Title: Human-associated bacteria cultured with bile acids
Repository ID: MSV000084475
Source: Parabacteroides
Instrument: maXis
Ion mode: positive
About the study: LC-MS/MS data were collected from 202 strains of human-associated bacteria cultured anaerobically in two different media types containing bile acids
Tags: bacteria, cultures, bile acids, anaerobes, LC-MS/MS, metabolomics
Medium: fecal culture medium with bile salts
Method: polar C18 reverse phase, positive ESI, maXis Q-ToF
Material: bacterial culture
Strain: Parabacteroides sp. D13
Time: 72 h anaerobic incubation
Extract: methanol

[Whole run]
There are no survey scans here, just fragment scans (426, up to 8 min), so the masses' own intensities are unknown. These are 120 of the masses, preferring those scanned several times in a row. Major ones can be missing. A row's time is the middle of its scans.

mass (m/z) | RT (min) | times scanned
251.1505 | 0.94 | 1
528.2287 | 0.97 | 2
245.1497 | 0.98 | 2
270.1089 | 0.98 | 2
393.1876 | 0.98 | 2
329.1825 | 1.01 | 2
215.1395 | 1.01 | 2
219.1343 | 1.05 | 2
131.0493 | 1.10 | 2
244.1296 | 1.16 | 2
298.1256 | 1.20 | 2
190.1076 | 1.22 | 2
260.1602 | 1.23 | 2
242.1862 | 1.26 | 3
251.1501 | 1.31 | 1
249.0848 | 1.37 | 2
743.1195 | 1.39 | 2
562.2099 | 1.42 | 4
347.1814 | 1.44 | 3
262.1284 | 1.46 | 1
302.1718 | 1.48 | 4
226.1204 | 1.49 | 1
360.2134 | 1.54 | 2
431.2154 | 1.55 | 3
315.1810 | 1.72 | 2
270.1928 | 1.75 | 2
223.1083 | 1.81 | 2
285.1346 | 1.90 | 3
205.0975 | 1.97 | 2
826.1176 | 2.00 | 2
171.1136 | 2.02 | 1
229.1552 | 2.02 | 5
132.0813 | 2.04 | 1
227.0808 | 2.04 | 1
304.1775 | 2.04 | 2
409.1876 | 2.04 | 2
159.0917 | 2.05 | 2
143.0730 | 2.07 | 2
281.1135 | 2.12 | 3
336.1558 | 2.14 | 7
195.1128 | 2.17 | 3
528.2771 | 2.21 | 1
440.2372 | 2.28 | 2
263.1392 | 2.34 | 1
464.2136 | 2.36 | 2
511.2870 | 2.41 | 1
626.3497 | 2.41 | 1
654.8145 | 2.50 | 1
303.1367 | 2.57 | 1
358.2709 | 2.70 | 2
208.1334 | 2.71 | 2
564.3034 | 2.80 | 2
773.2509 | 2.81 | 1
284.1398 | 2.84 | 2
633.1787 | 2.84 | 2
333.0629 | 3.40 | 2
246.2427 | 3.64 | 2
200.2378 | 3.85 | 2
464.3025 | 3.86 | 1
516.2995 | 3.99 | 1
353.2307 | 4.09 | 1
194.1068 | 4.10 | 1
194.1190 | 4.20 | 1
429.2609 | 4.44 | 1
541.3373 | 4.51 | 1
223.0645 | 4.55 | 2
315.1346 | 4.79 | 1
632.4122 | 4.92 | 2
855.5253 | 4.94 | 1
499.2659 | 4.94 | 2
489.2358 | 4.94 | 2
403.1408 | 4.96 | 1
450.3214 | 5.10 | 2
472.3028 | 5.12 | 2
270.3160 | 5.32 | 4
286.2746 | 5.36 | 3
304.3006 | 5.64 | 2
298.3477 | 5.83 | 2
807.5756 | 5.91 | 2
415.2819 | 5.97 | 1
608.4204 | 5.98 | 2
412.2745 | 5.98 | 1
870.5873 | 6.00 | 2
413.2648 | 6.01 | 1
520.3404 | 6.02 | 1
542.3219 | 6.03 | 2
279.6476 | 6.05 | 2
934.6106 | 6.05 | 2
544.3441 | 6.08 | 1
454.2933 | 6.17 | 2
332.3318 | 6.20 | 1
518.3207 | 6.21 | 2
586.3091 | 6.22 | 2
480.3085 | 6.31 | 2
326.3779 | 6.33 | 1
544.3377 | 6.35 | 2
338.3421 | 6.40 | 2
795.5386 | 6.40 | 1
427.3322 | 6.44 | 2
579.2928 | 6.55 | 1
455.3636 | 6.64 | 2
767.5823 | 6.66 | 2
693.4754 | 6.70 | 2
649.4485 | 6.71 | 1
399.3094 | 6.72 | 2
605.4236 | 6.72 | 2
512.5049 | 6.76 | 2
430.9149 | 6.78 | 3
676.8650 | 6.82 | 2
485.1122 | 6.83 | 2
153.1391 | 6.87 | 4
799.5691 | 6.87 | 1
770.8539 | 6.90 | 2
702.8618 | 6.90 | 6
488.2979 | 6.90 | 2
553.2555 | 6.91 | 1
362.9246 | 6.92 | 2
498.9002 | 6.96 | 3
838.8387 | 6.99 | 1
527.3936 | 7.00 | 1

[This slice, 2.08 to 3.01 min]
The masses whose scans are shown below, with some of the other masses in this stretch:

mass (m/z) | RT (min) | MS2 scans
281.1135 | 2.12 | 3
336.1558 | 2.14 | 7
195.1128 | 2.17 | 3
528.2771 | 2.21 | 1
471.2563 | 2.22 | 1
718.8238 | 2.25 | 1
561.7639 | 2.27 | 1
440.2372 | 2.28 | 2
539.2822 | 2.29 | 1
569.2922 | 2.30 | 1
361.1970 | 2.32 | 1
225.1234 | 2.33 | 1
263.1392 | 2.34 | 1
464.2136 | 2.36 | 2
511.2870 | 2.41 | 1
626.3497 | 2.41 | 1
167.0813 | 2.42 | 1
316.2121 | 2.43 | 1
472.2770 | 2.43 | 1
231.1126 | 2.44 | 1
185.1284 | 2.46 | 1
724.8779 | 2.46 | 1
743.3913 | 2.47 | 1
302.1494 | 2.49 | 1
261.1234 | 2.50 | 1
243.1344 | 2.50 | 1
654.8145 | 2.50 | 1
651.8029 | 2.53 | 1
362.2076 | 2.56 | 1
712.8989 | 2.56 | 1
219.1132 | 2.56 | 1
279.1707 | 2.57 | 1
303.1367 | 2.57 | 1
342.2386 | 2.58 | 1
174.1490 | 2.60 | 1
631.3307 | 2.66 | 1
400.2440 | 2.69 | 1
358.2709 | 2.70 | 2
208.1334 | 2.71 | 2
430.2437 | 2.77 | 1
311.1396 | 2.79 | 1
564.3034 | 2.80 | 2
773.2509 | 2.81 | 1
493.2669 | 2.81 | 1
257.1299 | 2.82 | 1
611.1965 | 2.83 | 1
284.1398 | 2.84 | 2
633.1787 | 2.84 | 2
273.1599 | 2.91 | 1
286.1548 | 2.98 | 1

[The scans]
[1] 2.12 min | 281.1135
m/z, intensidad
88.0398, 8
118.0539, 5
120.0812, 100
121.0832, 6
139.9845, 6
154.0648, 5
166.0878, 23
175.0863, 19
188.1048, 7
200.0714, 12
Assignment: [M+H]+ of C13H16N2O5; a weak lead is Asp-Phe, NC(CC(=O)O)C(=O)NC(Cc1ccccc1)C(=O)O or something close to it.
Assigned peaks: m/z 88.0398 C3H6NO2+ loss of C10H11NO3 | m/z 120.0812 C8H10N+ loss of C5H7NO5 | m/z 154.0648 C11H8N+ | m/z 175.0863 C10H11N2O+ loss of C3H6O4 | m/z 200.0714 C12H10NO2+

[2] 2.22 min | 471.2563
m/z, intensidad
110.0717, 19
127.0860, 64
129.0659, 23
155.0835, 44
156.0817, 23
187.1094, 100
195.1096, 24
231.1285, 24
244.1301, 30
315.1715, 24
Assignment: Small ions: 129.0659 C5H9N2O2+.

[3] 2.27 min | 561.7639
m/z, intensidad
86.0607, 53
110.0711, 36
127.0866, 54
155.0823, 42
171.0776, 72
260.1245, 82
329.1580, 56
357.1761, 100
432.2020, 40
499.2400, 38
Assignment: Small ions: 127.0866 C6H11N2O+, 110.0711 C5H8N3+, 86.0607 C4H8NO+. Possible markers: 110.0711 (histidine immonium).

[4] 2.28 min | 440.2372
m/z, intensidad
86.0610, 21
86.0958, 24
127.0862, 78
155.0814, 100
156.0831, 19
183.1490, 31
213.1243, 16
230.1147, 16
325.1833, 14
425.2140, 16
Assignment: Small ions: 86.0958 C5H12N+. Possible markers: 86.0958 (leucine or isoleucine immonium).

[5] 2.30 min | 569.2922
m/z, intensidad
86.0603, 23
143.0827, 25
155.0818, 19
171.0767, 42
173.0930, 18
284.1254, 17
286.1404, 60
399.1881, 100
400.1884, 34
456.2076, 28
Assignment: Ion formula probably C25H41N6O9+.
Assigned peaks: m/z 86.0603 C4H8NO+ | m/z 155.0818 C7H11N2O2+ | m/z 171.0767 C7H11N2O3+ | m/z 173.0930 C7H13N2O3+ | m/z 286.1404 C12H20N3O5+ | m/z 399.1881 C17H27N4O7+ loss of C8H14N2O2 | m/z 456.2076 C19H30N5O8+ loss of C6H11NO

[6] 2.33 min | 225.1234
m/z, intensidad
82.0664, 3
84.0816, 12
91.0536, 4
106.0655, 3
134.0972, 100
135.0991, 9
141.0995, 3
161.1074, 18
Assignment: Ion formula probably C11H17N2O3+.
Assigned peaks: m/z 84.0816 C5H10N+ loss of C6H7NO3 | m/z 91.0536 C7H7+ loss of C4H10N2O3 | m/z 134.0972 C9H12N+ loss of C2H5NO3 | m/z 161.1074 C10H13N2+ loss of CH2O2 + H2O

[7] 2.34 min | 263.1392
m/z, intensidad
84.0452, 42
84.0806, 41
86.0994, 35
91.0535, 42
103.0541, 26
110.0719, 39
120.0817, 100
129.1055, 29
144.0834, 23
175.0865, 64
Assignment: Ion formula probably C14H19N2O3+.
Assigned peaks: m/z 84.0452 C4H6NO+ loss of C10H13NO2 | m/z 84.0806 C5H10N+ loss of C9H9NO3 | m/z 91.0535 C7H7+ loss of C7H12N2O3 | m/z 103.0541 C8H7+ loss of C6H12N2O3 | m/z 120.0817 C8H10N+ loss of C6H9NO3 | m/z 175.0865 C10H11N2O+ loss of C4H8O2

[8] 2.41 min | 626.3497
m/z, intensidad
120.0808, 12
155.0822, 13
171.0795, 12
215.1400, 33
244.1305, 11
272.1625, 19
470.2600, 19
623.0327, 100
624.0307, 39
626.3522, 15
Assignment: Small ions: 120.0808 C8H10N+.

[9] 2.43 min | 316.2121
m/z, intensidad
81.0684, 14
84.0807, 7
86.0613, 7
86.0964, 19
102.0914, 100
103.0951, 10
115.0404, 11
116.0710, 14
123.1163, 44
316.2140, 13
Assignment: Likely formula C16H29NO5 ([M+H]+, ion C16H30NO5+). This scan alone may not settle the call.
Chance of each structure for C16H29NO5 [M+H]+: COC(=O)CCC(=O)OCCN1C(C)(C)CC(O)CC1(C)C (9%) | CC1(C)CC(OC(=O)CCCC(=O)O)CC(C)(C)N1CCO (in silico) (3%) | none of these (88%)
Assigned peaks: m/z 84.0807 C5H10N+ | m/z 86.0964 C5H12N+ | m/z 102.0914 C5H12NO+ | m/z 116.0710 C5H10NO2+ | m/z 123.1163 C9H15+ loss of C7H15NO5 | m/z 316.2140 precursor

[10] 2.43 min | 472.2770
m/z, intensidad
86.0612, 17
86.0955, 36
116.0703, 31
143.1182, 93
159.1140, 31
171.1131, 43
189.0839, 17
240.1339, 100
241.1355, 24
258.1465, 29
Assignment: Ion formula probably C21H38N5O7+.
Assigned peaks: m/z 86.0955 C5H12N+ | m/z 116.0703 C5H10NO2+ | m/z 143.1182 C7H15N2O+ | m/z 171.1131 C8H15N2O2+ | m/z 240.1339 C11H18N3O3+

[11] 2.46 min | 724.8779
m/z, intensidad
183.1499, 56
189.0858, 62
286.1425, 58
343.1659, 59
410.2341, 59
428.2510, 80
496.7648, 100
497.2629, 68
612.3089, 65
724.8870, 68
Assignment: Unknown.

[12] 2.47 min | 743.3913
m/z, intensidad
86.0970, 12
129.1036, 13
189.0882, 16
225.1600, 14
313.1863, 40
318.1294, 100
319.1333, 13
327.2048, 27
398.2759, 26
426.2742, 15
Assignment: Ion formula probably C32H55N8O12+.
Assigned peaks: m/z 86.0970 C5H12N+ | m/z 189.0882 C8H9N6+ | m/z 225.1600 C12H21N2O2+ | m/z 327.2048 C16H23N8+

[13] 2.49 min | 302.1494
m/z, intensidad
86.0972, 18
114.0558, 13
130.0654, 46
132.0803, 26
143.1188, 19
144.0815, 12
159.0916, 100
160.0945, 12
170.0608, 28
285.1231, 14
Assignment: Likely trp-pro, NC(Cc1c[nH]c2ccccc12)C(=O)N1CCCC1C(=O)O or a close isomer (C16H19N3O3, [M+H]+).
Assigned peaks: m/z 86.0972 C5H12N+ | m/z 114.0558 C5H8NO2+ loss of C11H12N2O | m/z 130.0654 C9H8N+ loss of C7H12N2O3 | m/z 132.0803 C9H10N+ loss of C7H10N2O3 | m/z 143.1188 C7H15N2O+ loss of C9H5NO2 | m/z 144.0815 C10H10N+ loss of C6H10N2O3 | m/z 159.0916 C10H11N2+ loss of C6H9NO3 | m/z 170.0608 C11H8NO+ loss of C5H12N2O2 | m/z 285.1231 C16H17N2O3+ loss of NH3

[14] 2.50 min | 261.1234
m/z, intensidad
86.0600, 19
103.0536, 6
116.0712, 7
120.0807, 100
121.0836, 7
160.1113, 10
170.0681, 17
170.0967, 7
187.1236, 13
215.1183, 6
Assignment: Tentatively cyclo(Phe-4-Hyp), O=C1C(Cc2ccccc2)N=C(O)C2CC(O)CN12 (C14H16N2O3, [M+H]+).
Chance of each structure for C14H16N2O3 [M+H]+: cyclo(Phe-4-Hyp), O=C1C(Cc2ccccc2)N=C(O)C2CC(O)CN12 (68%) | cyclo(-L-Phe-D-6-Hyp), O=C1C(Cc2ccccc2)N=C(O)C2(O)CCCN12 (10%) | none of these (22%)
Assigned peaks: m/z 86.0600 C4H8NO+ loss of C10H9NO2 | m/z 103.0536 C8H7+ loss of C6H10N2O3 | m/z 116.0712 C5H10NO2+ loss of C9H7NO | m/z 120.0807 C8H10N+ loss of C6H7NO3 | m/z 160.1113 C11H14N+ loss of C3H3NO3 | m/z 170.0681 C7H10N2O3+• | m/z 170.0967 C12H12N+ loss of C2H5NO3 | m/z 187.1236 C12H15N2+ loss of C2H2O3 | m/z 215.1183 C13H15N2O+ loss of CH2O2

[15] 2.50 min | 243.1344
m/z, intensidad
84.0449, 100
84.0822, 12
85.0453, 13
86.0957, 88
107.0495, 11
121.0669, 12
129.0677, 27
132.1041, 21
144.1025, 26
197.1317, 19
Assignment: Likely formula C11H18N2O4 ([M+H]+, ion C11H19N2O4+). This scan alone may not settle the call.
Chance of each structure for C11H18N2O4 [M+H]+: Pyroglutamylleucine, CC(C)CC(NC(=O)C1CCC(=O)N1)C(=O)O (8%) | PyroglutamylIsoleucine, CCC(C)C(NC(=O)C1CCC(=O)N1)C(=O)O (3%) | none of these (89%)
Assigned peaks: m/z 84.0449 C4H6NO+ loss of C7H13NO3 | m/z 86.0957 C5H12N+ loss of C6H7NO4 | m/z 107.0495 C7H7O+ loss of C4H12N2O3 | m/z 144.1025 C7H14NO2+ loss of C4H5NO2

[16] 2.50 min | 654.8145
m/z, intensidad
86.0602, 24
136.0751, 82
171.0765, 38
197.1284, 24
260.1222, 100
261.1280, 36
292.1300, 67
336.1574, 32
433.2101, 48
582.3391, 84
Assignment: Small ions: 171.0765 C7H11N2O3+, 86.0602 C4H8NO+.

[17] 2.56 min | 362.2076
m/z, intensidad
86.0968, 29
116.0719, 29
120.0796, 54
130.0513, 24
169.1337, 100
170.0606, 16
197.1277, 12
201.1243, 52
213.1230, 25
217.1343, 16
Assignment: Likely formula C19H27N3O4 ([M+H]+, ion C19H28N3O4+).
Chance of each structure: Pro-Val-Phe, CC(C)C(NC(=O)C1CCCN1)C(=O)NC(Cc1ccccc1)C(=O)O as [M+H]+ (6%) | Leu-Thr-Phe, CC(C)CC(N)C(=O)NC(C(=O)NC(Cc1ccccc1)C(=O)O)C(C)O as [M+H-H2O]+ (5%) | none of these (89%)
Assigned peaks: m/z 86.0968 C5H12N+ | m/z 169.1337 C9H17N2O+ loss of C10H11NO3 | m/z 170.0606 C11H8NO+ loss of C8H20N2O3 | m/z 197.1277 C10H17N2O2+ loss of C9H11NO2 | m/z 201.1243 C9H17N2O3+ loss of C10H11NO | m/z 213.1230 C10H17N2O3+ loss of C9H11NO | m/z 217.1343 C13H17N2O+ loss of C6H11NO3

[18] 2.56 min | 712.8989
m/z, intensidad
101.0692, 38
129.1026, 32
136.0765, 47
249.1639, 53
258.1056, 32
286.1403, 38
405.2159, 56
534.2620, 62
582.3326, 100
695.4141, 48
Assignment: Small ions: 136.0765 C8H10NO+, 129.1026 C6H13N2O+. Possible markers: 136.0765 (tyrosine immonium).

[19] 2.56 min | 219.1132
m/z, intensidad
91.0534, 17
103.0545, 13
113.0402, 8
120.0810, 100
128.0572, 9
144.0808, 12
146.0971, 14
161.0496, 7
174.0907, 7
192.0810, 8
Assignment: Likely formula C12H14N2O2 ([M+H]+, ion C12H15N2O2+). This scan alone may not settle the call.
Chance of each structure for C12H14N2O2 [M+H]+: Cyclo(L-Phe-Ala), CC1NC(=O)C(Cc2ccccc2)NC1=O (23%) | none of these (77%)
Assigned peaks: m/z 91.0534 C7H7+ loss of C5H8N2O2 | m/z 103.0545 C8H7+ loss of C4H8N2O2 | m/z 120.0810 C8H10N+ loss of C4H5NO2 | m/z 144.0808 C10H10N+ loss of C2H5NO2 | m/z 146.0971 C10H12N+ loss of C2H3NO2 | m/z 174.0907 C11H12NO+ loss of CH3NO

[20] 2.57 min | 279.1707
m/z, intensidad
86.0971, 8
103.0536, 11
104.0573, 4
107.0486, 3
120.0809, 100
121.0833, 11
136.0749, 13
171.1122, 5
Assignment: [M+H]+ of C15H22N2O3; a weak lead is 2-[[(2S)-2-amino-3-phenylpropanoyl]amino]hexanoic acid, CCCCC(NC(=O)C(N)Cc1ccccc1)C(=O)O or something close to it.
Assigned peaks: m/z 86.0971 C5H12N+ loss of C10H11NO3 | m/z 103.0536 C8H7+ loss of C7H16N2O3 | m/z 120.0809 C8H10N+ loss of C7H13NO3 | m/z 136.0749 C8H10NO+ loss of C7H13NO2 | m/z 171.1122 C8H15N2O2+ loss of C7H8O

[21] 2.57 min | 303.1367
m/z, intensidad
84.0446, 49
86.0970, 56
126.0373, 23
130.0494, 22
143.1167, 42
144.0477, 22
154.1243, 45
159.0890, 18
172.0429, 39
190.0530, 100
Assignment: Ion formula probably C13H23N2O4S+. This scan alone may not settle the call.
Assigned peaks: m/z 84.0446 C4H6NO+ | m/z 86.0970 C5H12N+ | m/z 126.0373 C6H8NS+ loss of C7H15NO4 | m/z 130.0494 C5H8NO3+ loss of C8H15NOS | m/z 144.0477 C6H10NOS+ loss of C7H13NO3 | m/z 172.0429 C7H10NO2S+ loss of C6H13NO2 | m/z 190.0530 C7H12NO3S+ loss of C6H11NO

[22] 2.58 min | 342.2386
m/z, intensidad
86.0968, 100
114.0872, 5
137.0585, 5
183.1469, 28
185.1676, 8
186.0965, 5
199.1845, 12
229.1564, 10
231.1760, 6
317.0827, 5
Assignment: Ion formula probably C17H32N3O4+.
Assigned peaks: m/z 86.0968 C5H12N+

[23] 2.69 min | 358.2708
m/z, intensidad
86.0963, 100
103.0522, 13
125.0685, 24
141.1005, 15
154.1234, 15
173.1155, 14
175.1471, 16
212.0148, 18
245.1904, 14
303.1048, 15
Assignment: Composition C18H36N3O4+; not identified further. This scan alone may not settle the call. Much of the strong signal is not assigned to this ion.

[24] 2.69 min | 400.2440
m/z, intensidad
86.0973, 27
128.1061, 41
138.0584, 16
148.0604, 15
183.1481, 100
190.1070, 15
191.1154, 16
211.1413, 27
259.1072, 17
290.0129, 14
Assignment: Ion formula probably C19H34N3O6+. This scan alone may not settle the call.

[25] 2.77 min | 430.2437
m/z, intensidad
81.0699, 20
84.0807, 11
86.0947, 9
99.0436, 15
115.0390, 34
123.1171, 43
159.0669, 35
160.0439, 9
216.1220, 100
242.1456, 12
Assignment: Ion formula probably C21H36NO8+.

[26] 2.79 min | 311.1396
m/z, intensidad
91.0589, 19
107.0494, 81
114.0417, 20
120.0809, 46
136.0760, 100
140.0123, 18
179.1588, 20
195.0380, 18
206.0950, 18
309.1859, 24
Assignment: Likely formula C18H18N2O3 ([M+H]+, ion C18H19N2O3+).

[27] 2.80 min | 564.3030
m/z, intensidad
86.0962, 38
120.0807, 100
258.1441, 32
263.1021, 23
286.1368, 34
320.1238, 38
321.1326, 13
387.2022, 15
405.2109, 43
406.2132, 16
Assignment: Ion formula probably C27H42N5O8+.
Assigned peaks: m/z 86.0962 C5H12N+ | m/z 120.0807 C8H10N+ | m/z 258.1441 C11H20N3O4+ | m/z 263.1021 C13H15N2O4+ | m/z 286.1368 C7H20N5O7+ | m/z 320.1238 C15H18N3O5+ | m/z 321.1326 C17H21O6+ | m/z 405.2109 C17H31N3O8+•

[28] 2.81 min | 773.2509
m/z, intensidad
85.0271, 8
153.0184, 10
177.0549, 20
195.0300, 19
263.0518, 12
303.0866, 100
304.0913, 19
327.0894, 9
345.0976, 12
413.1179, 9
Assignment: Ion formula probably C34H45O20+. This scan alone may not settle the call.
Assigned peaks: m/z 153.0184 C7H5O4+ | m/z 177.0549 C10H9O3+ | m/z 303.0866 C16H15O6+ | m/z 345.0976 C18H17O7+ | m/z 413.1179 C29H17O3+

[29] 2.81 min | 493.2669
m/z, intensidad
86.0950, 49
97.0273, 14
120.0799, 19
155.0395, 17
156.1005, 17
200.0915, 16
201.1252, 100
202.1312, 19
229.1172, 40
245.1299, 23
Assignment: Composition C24H37N4O7+; not identified further. This scan alone may not settle the call.

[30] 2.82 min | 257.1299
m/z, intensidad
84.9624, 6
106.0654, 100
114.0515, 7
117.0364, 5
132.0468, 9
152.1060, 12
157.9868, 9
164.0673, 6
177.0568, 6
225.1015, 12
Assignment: Ion formula probably C15H17N2O2+. This scan alone may not settle the call.
Assigned peaks: m/z 106.0654 C7H8N+ loss of C8H9NO2 | m/z 225.1015 C14H13N2O+ loss of CH4O

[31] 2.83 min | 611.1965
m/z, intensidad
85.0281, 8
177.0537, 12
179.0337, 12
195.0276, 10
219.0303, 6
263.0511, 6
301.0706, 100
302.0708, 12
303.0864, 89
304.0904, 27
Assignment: Likely Hesperidin, COc1ccc(C2CC(=O)c3c(O)cc(OC4OC(COC5OC(C)C(O)C(O)C5O)C(O)C(O)C4O)cc3O2)cc1O or a close isomer (C28H34O15, [M+H]+).
Chance of each structure for C28H34O15 [M+H]+: Hesperidin, COc1ccc(C2CC(=O)c3c(O)cc(OC4OC(COC5OC(C)C(O)C(O)C5O)C(O)C(O)C4O)cc3O2)cc1O (41%) | Neohesperidin, COc1ccc(C2CC(=O)c3c(O)cc(OC4OC(CO)C(O)C(O)C4OC4OC(C)C(O)C(O)C4O)cc3O2)cc1O (11%) | none of these (48%)
Assigned peaks: m/z 85.0281 C4H5O2+ | m/z 179.0337 C9H7O4+ | m/z 301.0706 C16H13O6+ | m/z 303.0864 C16H15O6+

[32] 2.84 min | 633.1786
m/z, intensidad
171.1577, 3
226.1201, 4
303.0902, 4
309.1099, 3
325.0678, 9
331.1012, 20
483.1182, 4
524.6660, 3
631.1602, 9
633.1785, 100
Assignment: Comes out with scan 31, and the two masses fit one molecule, C28H34O15, as [M+H]+ there and [M+Na]+ here. That would make the ion C28H34NaO15+.

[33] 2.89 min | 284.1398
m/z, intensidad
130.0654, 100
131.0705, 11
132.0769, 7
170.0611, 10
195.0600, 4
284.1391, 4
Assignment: [M+H]+ of C16H17N3O2: cyclo(L-Trp-L-Pro), O=C1NC(Cc2c[nH]c3ccccc23)C(=O)N2CCCC12, or an isomer much like it. Class: Carboxylic acids and derivatives. This scan alone may not settle the call.
Assigned peaks: m/z 130.0654 C9H8N+ loss of C7H10N2O2 | m/z 132.0769 C4H10N3O2+ loss of C12H8 | m/z 170.0611 C11H8NO+ loss of C5H10N2O | m/z 284.1391 precursor

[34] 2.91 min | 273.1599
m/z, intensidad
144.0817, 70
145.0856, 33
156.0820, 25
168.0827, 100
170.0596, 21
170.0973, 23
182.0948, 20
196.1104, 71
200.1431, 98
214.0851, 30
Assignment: Ion formula probably C16H21N2O2+. This scan alone may not settle the call.

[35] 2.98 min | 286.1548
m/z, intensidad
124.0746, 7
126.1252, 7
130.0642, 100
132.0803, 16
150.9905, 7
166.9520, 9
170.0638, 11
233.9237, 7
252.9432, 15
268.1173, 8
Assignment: Likely formula C16H19N3O2 ([M+H]+, ion C16H20N3O2+).

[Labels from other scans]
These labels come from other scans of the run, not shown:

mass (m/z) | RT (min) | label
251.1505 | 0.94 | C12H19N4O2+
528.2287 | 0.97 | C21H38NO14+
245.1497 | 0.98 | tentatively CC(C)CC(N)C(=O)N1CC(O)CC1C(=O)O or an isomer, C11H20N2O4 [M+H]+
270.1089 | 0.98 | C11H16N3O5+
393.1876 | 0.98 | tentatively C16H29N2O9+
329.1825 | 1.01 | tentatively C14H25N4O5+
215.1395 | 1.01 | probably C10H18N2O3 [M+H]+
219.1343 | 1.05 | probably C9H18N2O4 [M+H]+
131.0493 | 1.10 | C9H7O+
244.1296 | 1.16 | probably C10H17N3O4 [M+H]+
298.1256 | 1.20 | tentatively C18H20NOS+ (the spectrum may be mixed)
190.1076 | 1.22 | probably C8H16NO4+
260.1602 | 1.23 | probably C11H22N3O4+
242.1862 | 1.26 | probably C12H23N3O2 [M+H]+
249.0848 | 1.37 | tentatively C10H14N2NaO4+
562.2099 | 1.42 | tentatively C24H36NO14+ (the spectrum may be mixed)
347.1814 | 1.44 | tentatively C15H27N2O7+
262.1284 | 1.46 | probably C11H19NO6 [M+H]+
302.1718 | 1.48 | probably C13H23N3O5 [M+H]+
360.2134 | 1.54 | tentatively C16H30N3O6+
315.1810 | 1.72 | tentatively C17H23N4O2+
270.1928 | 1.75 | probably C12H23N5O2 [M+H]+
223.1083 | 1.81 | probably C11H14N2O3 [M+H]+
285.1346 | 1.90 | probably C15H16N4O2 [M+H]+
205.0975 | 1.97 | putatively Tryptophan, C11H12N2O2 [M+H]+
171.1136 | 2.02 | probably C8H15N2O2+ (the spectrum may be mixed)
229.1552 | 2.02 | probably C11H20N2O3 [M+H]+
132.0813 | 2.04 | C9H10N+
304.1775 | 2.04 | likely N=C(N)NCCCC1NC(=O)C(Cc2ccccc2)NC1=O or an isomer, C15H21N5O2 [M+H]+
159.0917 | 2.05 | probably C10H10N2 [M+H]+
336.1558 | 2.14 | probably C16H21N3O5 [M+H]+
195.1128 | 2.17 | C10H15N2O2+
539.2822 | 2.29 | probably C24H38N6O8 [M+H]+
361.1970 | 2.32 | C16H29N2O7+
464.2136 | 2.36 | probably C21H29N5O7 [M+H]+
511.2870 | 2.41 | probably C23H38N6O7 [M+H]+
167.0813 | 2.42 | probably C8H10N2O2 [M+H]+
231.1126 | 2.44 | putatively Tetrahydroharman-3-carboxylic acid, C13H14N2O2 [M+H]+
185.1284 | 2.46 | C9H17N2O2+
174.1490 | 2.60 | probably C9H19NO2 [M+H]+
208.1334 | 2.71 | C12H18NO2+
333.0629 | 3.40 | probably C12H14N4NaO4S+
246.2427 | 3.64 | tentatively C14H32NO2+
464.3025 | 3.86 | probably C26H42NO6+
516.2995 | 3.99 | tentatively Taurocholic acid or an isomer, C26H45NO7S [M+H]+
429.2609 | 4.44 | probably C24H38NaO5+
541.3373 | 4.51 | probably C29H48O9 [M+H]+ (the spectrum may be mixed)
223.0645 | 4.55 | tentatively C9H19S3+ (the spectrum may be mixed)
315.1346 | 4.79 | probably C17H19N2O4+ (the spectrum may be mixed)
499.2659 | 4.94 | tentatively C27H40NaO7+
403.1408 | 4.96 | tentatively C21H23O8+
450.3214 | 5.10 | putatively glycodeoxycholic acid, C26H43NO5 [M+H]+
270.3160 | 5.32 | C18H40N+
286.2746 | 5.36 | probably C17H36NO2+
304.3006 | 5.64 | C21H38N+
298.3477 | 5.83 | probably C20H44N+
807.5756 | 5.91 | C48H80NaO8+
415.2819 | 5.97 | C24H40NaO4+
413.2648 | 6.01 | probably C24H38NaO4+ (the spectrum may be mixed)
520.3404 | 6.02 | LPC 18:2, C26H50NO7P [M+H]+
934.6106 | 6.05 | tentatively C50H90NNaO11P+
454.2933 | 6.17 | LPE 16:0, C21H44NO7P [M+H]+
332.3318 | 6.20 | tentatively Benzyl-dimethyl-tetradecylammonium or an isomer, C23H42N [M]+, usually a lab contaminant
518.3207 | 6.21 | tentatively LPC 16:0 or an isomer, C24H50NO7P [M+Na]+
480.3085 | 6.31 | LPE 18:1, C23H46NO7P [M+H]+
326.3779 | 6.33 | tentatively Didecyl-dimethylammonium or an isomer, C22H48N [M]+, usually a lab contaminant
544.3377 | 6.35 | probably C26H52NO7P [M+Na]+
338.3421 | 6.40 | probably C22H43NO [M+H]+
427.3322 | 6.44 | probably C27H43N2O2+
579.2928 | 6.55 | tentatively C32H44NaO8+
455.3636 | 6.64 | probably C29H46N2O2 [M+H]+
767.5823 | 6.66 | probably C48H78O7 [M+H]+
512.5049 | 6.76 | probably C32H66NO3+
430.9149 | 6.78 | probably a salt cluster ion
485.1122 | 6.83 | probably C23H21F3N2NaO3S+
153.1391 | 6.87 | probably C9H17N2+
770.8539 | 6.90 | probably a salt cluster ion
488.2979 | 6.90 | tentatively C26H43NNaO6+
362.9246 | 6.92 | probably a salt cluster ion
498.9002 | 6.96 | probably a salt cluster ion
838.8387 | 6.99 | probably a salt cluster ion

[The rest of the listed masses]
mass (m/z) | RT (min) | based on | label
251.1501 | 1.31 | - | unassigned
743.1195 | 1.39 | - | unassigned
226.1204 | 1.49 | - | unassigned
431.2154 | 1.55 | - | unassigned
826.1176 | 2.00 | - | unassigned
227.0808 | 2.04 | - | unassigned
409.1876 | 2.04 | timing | probably [2M+H]+ of the molecule that gives 205.0975 (putatively Tryptophan)
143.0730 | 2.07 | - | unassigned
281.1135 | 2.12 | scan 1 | tentatively Asp-Phe or an isomer, C13H16N2O5 [M+H]+
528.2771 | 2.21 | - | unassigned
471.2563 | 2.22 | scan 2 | unassigned
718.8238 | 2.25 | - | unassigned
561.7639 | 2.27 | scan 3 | unassigned
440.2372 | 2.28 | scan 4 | unassigned
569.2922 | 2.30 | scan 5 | tentatively C25H41N6O9+
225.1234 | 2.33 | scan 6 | tentatively C11H17N2O3+
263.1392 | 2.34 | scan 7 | tentatively C14H19N2O3+
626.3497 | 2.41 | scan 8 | unassigned
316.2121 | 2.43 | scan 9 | probably C16H29NO5 [M+H]+
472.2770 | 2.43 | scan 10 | tentatively C21H38N5O7+
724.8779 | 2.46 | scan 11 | unassigned
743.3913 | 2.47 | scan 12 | tentatively C32H55N8O12+
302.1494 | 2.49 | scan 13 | likely trp-pro or an isomer, C16H19N3O3 [M+H]+
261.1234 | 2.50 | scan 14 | tentatively cyclo(Phe-4-Hyp), C14H16N2O3 [M+H]+
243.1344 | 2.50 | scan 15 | probably C11H18N2O4 [M+H]+
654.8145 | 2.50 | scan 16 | unassigned
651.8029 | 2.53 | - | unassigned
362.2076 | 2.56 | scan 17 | probably C19H27N3O4 [M+H]+
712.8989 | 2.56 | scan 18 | unassigned
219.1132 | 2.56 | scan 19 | probably C12H14N2O2 [M+H]+
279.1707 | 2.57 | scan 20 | tentatively 2-[[(2S)-2-amino-3-phenylpropanoyl]amino]hexanoic acid or an isomer, C15H22N2O3 [M+H]+
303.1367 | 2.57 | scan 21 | tentatively C13H23N2O4S+
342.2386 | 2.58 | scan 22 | tentatively C17H32N3O4+
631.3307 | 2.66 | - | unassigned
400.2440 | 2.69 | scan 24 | tentatively C19H34N3O6+
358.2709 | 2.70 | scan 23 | probably C18H36N3O4+ (the spectrum may be mixed)
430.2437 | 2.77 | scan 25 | tentatively C21H36NO8+
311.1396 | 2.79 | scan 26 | probably C18H18N2O3 [M+H]+
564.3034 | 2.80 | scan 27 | tentatively C27H42N5O8+
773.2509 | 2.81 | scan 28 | tentatively C34H45O20+
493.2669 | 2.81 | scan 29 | probably C24H37N4O7+
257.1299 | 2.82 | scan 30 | tentatively C15H17N2O2+
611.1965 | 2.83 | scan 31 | likely Hesperidin or an isomer, C28H34O15 [M+H]+
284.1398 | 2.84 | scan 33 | likely cyclo(L-Trp-L-Pro) or an isomer, C16H17N3O2 [M+H]+
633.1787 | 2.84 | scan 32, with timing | probably [M+Na]+ of the molecule that gives 611.1965 (likely Hesperidin or an isomer)
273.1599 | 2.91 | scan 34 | tentatively C16H21N2O2+
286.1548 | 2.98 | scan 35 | probably C16H19N3O2 [M+H]+
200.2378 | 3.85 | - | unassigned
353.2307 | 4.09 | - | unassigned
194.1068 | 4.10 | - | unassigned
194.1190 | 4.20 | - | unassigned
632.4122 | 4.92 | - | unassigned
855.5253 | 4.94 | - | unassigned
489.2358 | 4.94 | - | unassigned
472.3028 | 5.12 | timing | probably [M+Na]+ of the molecule that gives 450.3214 (putatively glycodeoxycholic acid)
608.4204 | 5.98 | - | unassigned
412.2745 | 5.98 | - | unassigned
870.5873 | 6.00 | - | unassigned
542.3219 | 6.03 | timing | probably [M+Na]+ of the molecule that gives 520.3404 (LPC 18:2)
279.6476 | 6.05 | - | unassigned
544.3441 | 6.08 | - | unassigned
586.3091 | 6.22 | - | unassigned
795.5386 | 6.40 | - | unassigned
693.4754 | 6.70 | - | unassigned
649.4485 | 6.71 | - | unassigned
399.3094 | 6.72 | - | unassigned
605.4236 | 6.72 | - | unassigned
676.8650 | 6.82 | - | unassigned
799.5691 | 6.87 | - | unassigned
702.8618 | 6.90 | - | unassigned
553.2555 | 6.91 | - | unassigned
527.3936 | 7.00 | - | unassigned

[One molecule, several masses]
- At 1.97 min, 2 masses probably come from one molecule, putatively Tryptophan (C11H12N2O2): 205.0975 [M+H]+ and 409.1876 [2M+H]+.
- At 2.83 min, 2 masses probably come from one molecule, likely Hesperidin or an isomer (C28H34O15): 611.1965 [M+H]+ and 633.1787 [M+Na]+.
- At 5.10 min, 2 masses probably come from one molecule, putatively glycodeoxycholic acid (C26H43NO5): 450.3214 [M+H]+ and 472.3028 [M+Na]+.
- At 6.02 min, 2 masses probably come from one molecule, LPC 18:2 (C26H50NO7P): 520.3404 [M+H]+ and 542.3219 [M+Na]+.